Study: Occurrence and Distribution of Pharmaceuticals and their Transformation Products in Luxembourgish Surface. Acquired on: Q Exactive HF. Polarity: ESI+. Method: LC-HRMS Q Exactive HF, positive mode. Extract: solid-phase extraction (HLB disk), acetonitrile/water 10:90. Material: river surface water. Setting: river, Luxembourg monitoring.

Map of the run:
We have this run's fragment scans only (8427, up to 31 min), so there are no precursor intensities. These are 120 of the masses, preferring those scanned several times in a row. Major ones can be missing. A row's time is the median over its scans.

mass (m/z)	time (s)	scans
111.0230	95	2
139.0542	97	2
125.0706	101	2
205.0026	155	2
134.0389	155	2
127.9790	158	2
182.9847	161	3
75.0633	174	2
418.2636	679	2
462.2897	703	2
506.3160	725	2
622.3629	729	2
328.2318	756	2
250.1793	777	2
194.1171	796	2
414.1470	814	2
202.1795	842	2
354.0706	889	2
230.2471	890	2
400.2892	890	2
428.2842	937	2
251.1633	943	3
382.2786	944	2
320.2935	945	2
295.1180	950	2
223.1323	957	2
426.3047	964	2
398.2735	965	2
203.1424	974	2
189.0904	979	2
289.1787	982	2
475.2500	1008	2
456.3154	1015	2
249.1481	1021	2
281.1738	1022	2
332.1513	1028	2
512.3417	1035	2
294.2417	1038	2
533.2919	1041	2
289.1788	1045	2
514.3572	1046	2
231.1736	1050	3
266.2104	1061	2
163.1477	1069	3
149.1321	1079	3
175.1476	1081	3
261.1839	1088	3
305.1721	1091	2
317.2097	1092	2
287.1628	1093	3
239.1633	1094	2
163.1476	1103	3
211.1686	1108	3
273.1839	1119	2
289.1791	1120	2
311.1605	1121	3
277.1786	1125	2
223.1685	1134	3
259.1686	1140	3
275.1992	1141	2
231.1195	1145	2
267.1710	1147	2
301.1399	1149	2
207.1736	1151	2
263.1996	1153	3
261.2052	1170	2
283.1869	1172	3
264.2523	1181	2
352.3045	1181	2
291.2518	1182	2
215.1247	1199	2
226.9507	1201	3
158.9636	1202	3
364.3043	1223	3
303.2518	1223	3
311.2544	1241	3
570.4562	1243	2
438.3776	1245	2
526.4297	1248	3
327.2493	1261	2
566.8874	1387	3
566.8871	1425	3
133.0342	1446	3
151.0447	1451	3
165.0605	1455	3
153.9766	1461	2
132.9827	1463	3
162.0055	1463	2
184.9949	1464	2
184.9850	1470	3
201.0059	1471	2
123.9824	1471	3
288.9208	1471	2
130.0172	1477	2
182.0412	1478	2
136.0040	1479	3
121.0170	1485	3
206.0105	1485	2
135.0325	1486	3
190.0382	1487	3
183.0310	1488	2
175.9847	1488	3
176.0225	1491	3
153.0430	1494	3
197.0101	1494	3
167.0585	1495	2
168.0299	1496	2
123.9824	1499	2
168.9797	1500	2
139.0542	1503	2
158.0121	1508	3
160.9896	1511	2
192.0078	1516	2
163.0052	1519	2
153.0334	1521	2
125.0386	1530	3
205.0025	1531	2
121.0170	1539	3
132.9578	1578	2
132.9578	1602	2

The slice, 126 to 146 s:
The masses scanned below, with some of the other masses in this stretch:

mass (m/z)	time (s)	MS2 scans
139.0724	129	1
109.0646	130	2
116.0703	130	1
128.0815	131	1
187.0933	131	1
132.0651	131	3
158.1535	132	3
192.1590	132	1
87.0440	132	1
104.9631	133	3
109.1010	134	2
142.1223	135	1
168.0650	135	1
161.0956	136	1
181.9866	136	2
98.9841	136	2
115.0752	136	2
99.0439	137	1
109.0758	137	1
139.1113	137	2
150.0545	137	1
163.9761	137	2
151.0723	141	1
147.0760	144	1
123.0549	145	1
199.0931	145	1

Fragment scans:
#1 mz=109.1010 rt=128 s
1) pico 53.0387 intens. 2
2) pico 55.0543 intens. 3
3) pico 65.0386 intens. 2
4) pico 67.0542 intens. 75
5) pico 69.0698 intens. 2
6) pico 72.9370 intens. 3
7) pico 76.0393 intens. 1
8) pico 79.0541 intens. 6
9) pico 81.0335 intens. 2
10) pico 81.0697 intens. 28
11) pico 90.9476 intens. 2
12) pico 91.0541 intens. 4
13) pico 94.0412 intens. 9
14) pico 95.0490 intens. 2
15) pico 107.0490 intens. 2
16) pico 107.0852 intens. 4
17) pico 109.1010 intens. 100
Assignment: The ion is C8H13+. Confidence 1.00.
Peaks: 109.1010 = precursor; 81.0697 = C6H9+ (C2H4 lost); 79.0541 = C6H7+ (C2H6 lost); 67.0542 = C5H7+ (C3H6 lost); 55.0543 = C4H7+ (C4H6 lost)

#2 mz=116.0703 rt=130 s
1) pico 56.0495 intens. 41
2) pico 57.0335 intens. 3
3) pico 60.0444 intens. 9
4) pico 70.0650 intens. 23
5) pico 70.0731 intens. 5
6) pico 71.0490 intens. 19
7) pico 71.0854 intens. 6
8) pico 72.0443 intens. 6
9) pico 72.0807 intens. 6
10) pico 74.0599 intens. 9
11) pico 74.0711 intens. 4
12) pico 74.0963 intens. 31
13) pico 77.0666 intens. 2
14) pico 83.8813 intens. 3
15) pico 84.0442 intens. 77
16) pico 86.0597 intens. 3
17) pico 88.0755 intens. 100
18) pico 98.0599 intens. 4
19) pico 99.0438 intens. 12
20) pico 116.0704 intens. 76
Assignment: The ion is C5H10NO2+. Confidence 1.00.
Peaks: 116.0704 = precursor; 99.0438 = C5H7O2+ (NH3 lost); 98.0599 = C5H8NO+ (H2O lost); 88.0755 = C4H10NO+ (CO lost); 84.0442 = C4H6NO+ (CH4O lost); 74.0599 = C3H8NO+ (C2H2O lost); 72.0807 = C4H10N+ (CO2 lost); 72.0443 = C3H6NO+ (C2H4O lost); 71.0490 = C4H7O+ (CH3NO lost); 70.0650 = C4H8N+ (CH2O2 lost); 60.0444 = C2H6NO+ (C3H4O lost); 56.0495 = C3H6N+ (C2H4O2 lost)

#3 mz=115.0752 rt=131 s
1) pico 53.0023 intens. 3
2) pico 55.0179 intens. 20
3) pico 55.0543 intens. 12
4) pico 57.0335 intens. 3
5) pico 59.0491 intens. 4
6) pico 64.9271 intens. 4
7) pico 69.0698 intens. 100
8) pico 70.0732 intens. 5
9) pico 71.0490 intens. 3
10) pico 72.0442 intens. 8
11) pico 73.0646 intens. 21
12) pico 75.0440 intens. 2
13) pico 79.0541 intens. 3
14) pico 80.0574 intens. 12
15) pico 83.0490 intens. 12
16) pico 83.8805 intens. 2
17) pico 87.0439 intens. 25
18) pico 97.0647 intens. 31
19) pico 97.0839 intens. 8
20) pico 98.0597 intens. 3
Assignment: C6H11O2+; most likely C6H10O2 as [M+H]+. No structure assigned. Confidence 0.98.
Peaks: 97.0647 = C6H9O+ (H2O lost); 87.0439 = C4H7O2+ (C2H4 lost); 83.0490 = C5H7O+ (CH4O lost); 73.0646 = C4H9O+ (C2H2O lost); 69.0698 = C5H9+ (CH2O2 lost); 55.0543 = C4H7+ (C2H4O2 lost); 55.0179 = C3H3O+ (C3H8O lost)
Possible structures for C6H10O2 [M+H]+ (probability): Caprolactone, O=C1CCCCCO1 (0.26); 3-hexenoic acid, CCC=CCC(=O)O (0.09); 5-Hexanolide, CC1CCCC(=O)O1 (0.04); 4-Methyl-2-pentenoic acid, CC(C)C=CC(=O)O (0.04); other (0.57)

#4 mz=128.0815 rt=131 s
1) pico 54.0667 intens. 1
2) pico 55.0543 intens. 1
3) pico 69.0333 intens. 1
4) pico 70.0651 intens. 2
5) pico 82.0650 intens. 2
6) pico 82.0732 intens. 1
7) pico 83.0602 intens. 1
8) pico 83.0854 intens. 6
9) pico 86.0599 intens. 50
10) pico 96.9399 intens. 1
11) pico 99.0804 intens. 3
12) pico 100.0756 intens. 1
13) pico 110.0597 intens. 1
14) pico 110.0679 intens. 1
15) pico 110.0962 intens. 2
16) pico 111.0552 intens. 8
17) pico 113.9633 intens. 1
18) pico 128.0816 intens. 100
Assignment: The ion is C5H10N3O+. Confidence 1.00.
Peaks: 128.0816 = precursor; 111.0552 = C5H7N2O+ (NH3 lost); 86.0599 = C4H8NO+ (CH2N2 lost); 70.0651 = C4H8N+ (CH2N2O lost)

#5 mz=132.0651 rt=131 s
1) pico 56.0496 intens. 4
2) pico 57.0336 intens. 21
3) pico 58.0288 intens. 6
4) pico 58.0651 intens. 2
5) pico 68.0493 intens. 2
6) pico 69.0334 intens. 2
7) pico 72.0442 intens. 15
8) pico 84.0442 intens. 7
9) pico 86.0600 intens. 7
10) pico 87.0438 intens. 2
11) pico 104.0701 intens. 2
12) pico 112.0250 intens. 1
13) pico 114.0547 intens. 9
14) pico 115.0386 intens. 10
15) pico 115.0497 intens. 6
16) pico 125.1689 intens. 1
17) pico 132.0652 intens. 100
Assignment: C5H10NO3+; most likely C5H9NO3 as [M+H]+. No structure assigned. Confidence 0.73.
Peaks: 132.0652 = precursor; 115.0386 = C5H7O3+ (NH3 lost); 114.0547 = C5H8NO2+ (H2O lost); 104.0701 = C4H10NO2+ (CO lost); 87.0438 = C4H7O2+ (CH3NO lost); 86.0600 = C4H8NO+ (CH2O2 lost); 84.0442 = C4H6NO+ (CH4O2 lost); 72.0442 = C3H6NO+ (C2H4O2 lost); 69.0334 = C4H5O+ (CH5NO2 lost); 68.0493 = C4H6N+ (CH2O2 + H2O lost); 58.0651 = C3H8N+ (C2H2O3 lost); 58.0288 = C2H4NO+ (C3H6O2 lost); 57.0336 = C3H5O+ (C2H5NO2 lost); 56.0496 = C3H6N+ (C2H4O3 lost)
Possible structures for C5H9NO3 [M+H]+ (probability): [2-(hydroxymethyl)-4,5-dihydro-1,3-oxazol-4-yl]methanol, OCC1=NC(CO)CO1 (0.06); [4-(hydroxymethyl)-5H-1,3-oxazol-4-yl]methanol, OCC1(CO)COC=N1 (0.06); other (0.88)

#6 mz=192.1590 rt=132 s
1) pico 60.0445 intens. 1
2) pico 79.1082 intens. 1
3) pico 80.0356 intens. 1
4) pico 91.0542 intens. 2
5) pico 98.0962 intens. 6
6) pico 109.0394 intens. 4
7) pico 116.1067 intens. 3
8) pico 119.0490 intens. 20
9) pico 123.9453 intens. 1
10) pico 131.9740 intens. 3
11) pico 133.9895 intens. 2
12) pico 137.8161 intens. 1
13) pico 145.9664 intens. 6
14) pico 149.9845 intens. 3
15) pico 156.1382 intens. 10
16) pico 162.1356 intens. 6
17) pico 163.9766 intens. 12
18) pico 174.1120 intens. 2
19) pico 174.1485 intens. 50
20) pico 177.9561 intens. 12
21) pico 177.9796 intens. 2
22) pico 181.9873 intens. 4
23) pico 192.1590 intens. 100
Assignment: C9H22NO3+; most likely C9H21NO3 as [M+H]+. No structure assigned. Confidence 0.89. Likely class: Organonitrogen compounds. A better scan would help confirm this.
Peaks: 192.1590 = precursor; 174.1485 = C9H20NO2+ (H2O lost); 156.1382 = C9H18NO+ (2 H2O lost); 116.1067 = C6H14NO+ (C3H8O2 lost); 98.0962 = C6H12N+; 91.0542 = C7H7+
Possible structures for C9H21NO3 [M+H]+ (probability): Triisopropanolamine, CC(O)CN(CC(C)O)CC(C)O (0.33); other (0.67)

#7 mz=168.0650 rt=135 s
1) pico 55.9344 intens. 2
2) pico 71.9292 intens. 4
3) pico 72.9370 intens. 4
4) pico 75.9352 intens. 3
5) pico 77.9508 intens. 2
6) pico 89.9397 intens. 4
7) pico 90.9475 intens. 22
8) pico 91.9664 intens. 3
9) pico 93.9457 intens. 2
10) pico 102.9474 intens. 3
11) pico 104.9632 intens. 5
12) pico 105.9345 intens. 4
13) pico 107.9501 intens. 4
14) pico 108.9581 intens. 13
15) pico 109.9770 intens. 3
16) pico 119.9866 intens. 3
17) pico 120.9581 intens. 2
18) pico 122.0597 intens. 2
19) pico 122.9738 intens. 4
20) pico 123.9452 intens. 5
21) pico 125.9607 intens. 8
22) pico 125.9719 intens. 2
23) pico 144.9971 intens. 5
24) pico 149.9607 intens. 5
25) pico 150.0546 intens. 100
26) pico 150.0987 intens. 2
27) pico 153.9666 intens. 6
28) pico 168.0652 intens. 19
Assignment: C8H10NO3+; most likely C8H9NO3 as [M+H]+. No structure assigned. Confidence 0.99.
Peaks: 168.0652 = precursor; 150.0546 = C8H8NO2+ (H2O lost)

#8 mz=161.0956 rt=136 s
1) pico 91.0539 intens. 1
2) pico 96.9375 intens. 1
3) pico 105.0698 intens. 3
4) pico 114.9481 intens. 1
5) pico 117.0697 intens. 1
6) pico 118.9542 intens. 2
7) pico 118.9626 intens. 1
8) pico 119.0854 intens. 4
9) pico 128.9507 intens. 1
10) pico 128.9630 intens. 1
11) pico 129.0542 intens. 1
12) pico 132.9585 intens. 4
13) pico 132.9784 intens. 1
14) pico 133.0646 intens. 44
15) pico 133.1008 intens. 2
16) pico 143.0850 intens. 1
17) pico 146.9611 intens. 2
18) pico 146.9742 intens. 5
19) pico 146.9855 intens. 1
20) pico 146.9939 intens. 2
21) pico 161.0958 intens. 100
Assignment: The ion is C11H13O+. Confidence 1.00.
Peaks: 161.0958 = precursor; 133.0646 = C9H9O+ (C2H4 lost); 119.0854 = C9H11+ (C2H2O lost); 105.0698 = C8H9+ (C3H4O lost)

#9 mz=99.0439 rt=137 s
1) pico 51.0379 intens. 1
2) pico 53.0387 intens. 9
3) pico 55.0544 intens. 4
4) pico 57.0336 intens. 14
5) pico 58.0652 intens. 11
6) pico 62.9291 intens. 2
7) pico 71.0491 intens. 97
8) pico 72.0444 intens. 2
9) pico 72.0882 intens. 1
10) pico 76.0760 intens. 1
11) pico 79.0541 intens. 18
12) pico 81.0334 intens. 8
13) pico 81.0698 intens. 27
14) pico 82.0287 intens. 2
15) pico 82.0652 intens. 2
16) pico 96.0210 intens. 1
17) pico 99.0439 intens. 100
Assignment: The ion is C5H7O2+. Confidence 1.00.
Peaks: 99.0439 = precursor; 81.0334 = C5H5O+ (H2O lost); 71.0491 = C4H7O+ (CO lost); 57.0336 = C3H5O+ (C2H2O lost); 53.0387 = C4H5+ (CH2O2 lost)

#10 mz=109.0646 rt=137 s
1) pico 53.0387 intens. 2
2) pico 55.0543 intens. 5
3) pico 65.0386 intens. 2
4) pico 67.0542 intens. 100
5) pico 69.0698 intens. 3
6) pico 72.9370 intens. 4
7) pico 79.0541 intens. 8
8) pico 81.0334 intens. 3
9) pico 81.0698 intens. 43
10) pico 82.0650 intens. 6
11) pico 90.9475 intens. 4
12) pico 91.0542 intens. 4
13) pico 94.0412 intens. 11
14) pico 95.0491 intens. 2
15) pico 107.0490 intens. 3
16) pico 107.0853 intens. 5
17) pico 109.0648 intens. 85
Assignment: The ion is C7H9O+. Confidence 1.00.
Peaks: 109.0648 = precursor; 94.0412 = C6H6O+•; 81.0698 = C6H9+ (CO lost); 79.0541 = C6H7+ (CH2O lost); 67.0542 = C5H7+ (C2H2O lost); 55.0543 = C4H7+ (C3H2O lost)

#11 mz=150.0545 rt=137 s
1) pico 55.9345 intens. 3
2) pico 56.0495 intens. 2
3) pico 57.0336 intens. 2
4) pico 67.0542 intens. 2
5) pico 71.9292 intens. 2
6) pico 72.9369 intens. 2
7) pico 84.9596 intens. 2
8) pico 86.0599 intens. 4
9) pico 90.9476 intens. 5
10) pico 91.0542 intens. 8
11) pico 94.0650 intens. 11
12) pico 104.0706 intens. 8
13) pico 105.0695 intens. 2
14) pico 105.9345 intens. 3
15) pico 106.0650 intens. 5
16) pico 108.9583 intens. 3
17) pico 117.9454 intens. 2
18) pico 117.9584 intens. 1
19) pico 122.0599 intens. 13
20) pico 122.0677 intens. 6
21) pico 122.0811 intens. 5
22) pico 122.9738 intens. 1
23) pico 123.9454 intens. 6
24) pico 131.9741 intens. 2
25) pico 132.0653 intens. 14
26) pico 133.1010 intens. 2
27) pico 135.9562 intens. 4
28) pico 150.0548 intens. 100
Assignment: The ion is C8H8NO2+.

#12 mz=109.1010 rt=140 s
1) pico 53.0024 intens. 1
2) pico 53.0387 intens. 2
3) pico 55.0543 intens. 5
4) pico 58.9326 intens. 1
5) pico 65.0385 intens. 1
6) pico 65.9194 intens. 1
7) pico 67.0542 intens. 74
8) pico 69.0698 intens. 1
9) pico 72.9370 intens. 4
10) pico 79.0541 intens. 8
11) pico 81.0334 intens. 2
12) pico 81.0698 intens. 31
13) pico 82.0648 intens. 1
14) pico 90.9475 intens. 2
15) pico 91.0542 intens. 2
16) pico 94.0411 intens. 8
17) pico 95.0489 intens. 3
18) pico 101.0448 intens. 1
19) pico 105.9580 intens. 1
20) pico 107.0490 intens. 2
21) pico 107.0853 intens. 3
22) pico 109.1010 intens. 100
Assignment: The ion is C8H13+. Confidence 1.00.
Peaks: 109.1010 = precursor; 81.0698 = C6H9+ (C2H4 lost); 79.0541 = C6H7+ (C2H6 lost); 67.0542 = C5H7+ (C3H6 lost); 55.0543 = C4H7+ (C4H6 lost)

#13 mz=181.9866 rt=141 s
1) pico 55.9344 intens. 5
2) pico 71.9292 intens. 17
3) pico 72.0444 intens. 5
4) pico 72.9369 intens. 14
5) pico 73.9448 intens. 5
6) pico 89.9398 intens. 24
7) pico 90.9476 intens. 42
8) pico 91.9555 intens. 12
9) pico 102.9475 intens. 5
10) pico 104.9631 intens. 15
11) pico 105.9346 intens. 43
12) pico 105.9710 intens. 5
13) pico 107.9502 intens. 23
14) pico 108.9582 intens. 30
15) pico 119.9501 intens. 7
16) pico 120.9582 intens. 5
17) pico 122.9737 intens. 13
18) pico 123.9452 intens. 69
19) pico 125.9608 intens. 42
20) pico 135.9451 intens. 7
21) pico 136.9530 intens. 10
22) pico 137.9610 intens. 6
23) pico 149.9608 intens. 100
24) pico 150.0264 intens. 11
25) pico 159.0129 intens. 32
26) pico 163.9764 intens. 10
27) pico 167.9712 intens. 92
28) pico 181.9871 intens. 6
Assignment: Reads as inorganic or metal-containing ion. Confidence 0.80.

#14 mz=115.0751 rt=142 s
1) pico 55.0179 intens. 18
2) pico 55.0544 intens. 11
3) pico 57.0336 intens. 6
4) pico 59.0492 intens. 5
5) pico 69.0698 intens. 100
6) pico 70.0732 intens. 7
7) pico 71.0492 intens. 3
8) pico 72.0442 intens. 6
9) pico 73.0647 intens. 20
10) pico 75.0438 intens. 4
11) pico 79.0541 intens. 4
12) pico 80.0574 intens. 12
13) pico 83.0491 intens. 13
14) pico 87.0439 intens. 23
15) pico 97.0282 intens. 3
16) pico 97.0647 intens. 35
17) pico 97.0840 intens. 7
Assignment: C6H11O2+; most likely C6H10O2 as [M+H]+. No structure assigned. Confidence 0.98.
Peaks: 97.0647 = C6H9O+ (H2O lost); 87.0439 = C4H7O2+ (C2H4 lost); 83.0491 = C5H7O+ (CH4O lost); 75.0438 = C3H7O2+ (C3H4 lost); 73.0647 = C4H9O+ (C2H2O lost); 69.0698 = C5H9+ (CH2O2 lost); 59.0492 = C3H7O+ (C3H4O lost); 57.0336 = C3H5O+ (C3H6O lost); 55.0544 = C4H7+ (C2H4O2 lost); 55.0179 = C3H3O+ (C3H8O lost)
Possible structures for C6H10O2 [M+H]+ (probability): Caprolactone, O=C1CCCCCO1 (0.26); 3-hexenoic acid, CCC=CCC(=O)O (0.09); 5-Hexanolide, CC1CCCC(=O)O1 (0.04); 4-Methyl-2-pentenoic acid, CC(C)C=CC(=O)O (0.04); other (0.57)

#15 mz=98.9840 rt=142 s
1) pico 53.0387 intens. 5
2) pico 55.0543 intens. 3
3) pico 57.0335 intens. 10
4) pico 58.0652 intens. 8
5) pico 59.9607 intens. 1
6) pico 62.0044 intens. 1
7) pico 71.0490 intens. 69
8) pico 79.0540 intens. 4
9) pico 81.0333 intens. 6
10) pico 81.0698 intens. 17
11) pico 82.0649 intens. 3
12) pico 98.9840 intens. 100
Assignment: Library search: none. Formula: undetermined.

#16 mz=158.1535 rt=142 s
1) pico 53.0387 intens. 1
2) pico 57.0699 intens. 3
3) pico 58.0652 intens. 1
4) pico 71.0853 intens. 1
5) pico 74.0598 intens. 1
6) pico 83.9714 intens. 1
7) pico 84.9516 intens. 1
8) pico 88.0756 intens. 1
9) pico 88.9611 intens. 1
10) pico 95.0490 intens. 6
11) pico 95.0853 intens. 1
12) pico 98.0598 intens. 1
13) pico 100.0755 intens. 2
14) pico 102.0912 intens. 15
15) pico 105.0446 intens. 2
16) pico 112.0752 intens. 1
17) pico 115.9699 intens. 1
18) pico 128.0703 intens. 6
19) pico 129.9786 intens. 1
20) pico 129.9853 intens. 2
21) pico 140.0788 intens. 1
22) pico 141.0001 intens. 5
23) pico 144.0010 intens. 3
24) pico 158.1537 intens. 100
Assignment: Ion formula probably C9H20NO+.

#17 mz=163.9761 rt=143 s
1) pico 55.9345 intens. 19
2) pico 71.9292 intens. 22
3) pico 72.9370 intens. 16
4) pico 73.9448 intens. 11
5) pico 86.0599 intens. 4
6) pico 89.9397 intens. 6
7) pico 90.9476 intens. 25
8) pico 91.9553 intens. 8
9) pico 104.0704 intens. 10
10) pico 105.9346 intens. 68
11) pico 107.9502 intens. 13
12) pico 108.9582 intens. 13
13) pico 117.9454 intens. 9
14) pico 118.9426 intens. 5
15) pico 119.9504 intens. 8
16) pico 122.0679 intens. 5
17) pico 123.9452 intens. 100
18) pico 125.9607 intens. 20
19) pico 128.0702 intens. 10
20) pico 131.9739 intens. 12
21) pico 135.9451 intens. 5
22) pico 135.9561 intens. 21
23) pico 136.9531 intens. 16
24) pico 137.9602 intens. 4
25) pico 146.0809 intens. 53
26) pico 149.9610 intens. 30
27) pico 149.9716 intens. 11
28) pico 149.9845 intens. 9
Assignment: Reads as inorganic or metal-containing ion. Confidence 0.80.

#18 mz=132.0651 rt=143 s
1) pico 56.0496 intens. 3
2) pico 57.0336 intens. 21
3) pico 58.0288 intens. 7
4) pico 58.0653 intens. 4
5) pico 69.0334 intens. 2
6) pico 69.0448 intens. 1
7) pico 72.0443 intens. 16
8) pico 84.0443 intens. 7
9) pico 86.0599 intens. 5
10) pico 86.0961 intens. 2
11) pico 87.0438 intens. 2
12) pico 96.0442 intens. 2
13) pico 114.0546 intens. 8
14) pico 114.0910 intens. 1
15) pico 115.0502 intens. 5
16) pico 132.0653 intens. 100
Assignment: C5H10NO3+; most likely C5H9NO3 as [M+H]+. No structure assigned. Confidence 0.73.
Peaks: 132.0653 = precursor; 114.0546 = C5H8NO2+ (H2O lost); 96.0442 = C5H6NO+ (2 H2O lost); 87.0438 = C4H7O2+ (CH3NO lost); 86.0599 = C4H8NO+ (CH2O2 lost); 84.0443 = C4H6NO+ (CH4O2 lost); 72.0443 = C3H6NO+ (C2H4O2 lost); 69.0334 = C4H5O+ (CH5NO2 lost); 58.0653 = C3H8N+ (C2H2O3 lost); 58.0288 = C2H4NO+ (C3H6O2 lost); 57.0336 = C3H5O+ (C2H5NO2 lost); 56.0496 = C3H6N+ (C2H4O3 lost)
Possible structures for C5H9NO3 [M+H]+ (probability): [2-(hydroxymethyl)-4,5-dihydro-1,3-oxazol-4-yl]methanol, OCC1=NC(CO)CO1 (0.06); [4-(hydroxymethyl)-5H-1,3-oxazol-4-yl]methanol, OCC1(CO)COC=N1 (0.06); other (0.88)

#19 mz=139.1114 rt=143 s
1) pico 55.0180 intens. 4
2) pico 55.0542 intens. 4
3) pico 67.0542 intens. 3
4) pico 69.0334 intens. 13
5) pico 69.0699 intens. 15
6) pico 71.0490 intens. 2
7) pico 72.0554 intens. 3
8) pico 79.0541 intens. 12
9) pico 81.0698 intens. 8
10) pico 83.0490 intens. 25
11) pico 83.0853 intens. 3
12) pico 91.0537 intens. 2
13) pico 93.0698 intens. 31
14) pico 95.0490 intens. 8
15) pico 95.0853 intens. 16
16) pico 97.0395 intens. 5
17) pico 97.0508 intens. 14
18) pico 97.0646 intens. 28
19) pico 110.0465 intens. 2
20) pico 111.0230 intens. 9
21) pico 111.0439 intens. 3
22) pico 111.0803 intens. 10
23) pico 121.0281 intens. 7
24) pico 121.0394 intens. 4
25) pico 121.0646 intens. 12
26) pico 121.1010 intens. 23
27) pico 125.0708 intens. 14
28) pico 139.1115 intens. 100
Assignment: The ion is C9H15O+. Confidence 0.99.
Peaks: 139.1115 = precursor; 121.1010 = C9H13+ (H2O lost); 111.0803 = C7H11O+ (C2H4 lost); 97.0646 = C6H9O+ (C3H6 lost); 95.0853 = C7H11+ (C2H4O lost); 95.0490 = C6H7O+ (C3H8 lost); 93.0698 = C7H9+ (C2H6O lost); 91.0537 = C7H7+; 83.0853 = C6H11+ (C3H4O lost); 83.0490 = C5H7O+ (C4H8 lost); 81.0698 = C6H9+ (C3H6O lost); 79.0541 = C6H7+ (C3H8O lost); 71.0490 = C4H7O+ (C5H8 lost); 69.0699 = C5H9+ (C4H6O lost); 69.0334 = C4H5O+ (C5H10 lost); 67.0542 = C5H7+ (C4H8O lost); 55.0542 = C4H7+ (C5H8O lost); 55.0180 = C3H3O+ (C6H12 lost)

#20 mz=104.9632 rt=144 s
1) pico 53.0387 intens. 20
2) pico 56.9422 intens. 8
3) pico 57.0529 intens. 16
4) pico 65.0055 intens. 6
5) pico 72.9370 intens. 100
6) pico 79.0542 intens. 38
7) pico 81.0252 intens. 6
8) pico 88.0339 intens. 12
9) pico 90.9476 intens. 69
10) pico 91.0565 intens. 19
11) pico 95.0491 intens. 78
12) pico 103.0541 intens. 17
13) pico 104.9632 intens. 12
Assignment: Reads as iron adduct ion (FeCH5O2+). Confidence 0.97.

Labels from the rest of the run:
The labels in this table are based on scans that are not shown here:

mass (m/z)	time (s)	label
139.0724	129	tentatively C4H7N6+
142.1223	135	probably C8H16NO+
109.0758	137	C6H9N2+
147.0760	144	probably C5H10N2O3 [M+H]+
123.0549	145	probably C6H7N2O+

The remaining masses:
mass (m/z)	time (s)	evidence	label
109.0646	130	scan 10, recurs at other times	C7H9O+ (perhaps background, or a peak's tail)
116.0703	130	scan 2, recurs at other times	C5H10NO2+ (perhaps background, or a peak's tail)
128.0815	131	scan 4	C5H10N3O+
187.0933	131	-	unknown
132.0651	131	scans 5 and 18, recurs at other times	probably C5H9NO3 [M+H]+ (perhaps background, or a peak's tail)
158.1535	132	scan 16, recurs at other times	tentatively C9H20NO+ (perhaps background, or a peak's tail)
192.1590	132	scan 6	probably C9H21NO3 [M+H]+
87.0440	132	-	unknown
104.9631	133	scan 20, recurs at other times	probably an iron adduct ion (perhaps background, or a peak's tail)
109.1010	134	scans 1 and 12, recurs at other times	C8H13+ (perhaps background, or a peak's tail)
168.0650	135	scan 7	probably C8H9NO3 [M+H]+
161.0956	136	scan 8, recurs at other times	C11H13O+ (perhaps background, or a peak's tail)
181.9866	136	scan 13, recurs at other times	probably an inorganic or metal-containing ion (perhaps background, or a peak's tail)
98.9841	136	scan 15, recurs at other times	unknown (perhaps background, or a peak's tail)
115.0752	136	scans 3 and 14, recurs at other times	probably C6H10O2 [M+H]+ (perhaps background, or a peak's tail)
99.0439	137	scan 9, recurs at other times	C5H7O2+ (perhaps background, or a peak's tail)
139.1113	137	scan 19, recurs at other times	C9H15O+ (perhaps background, or a peak's tail)
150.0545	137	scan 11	probably C8H8NO2+
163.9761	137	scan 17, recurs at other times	probably an inorganic or metal-containing ion (perhaps background, or a peak's tail)
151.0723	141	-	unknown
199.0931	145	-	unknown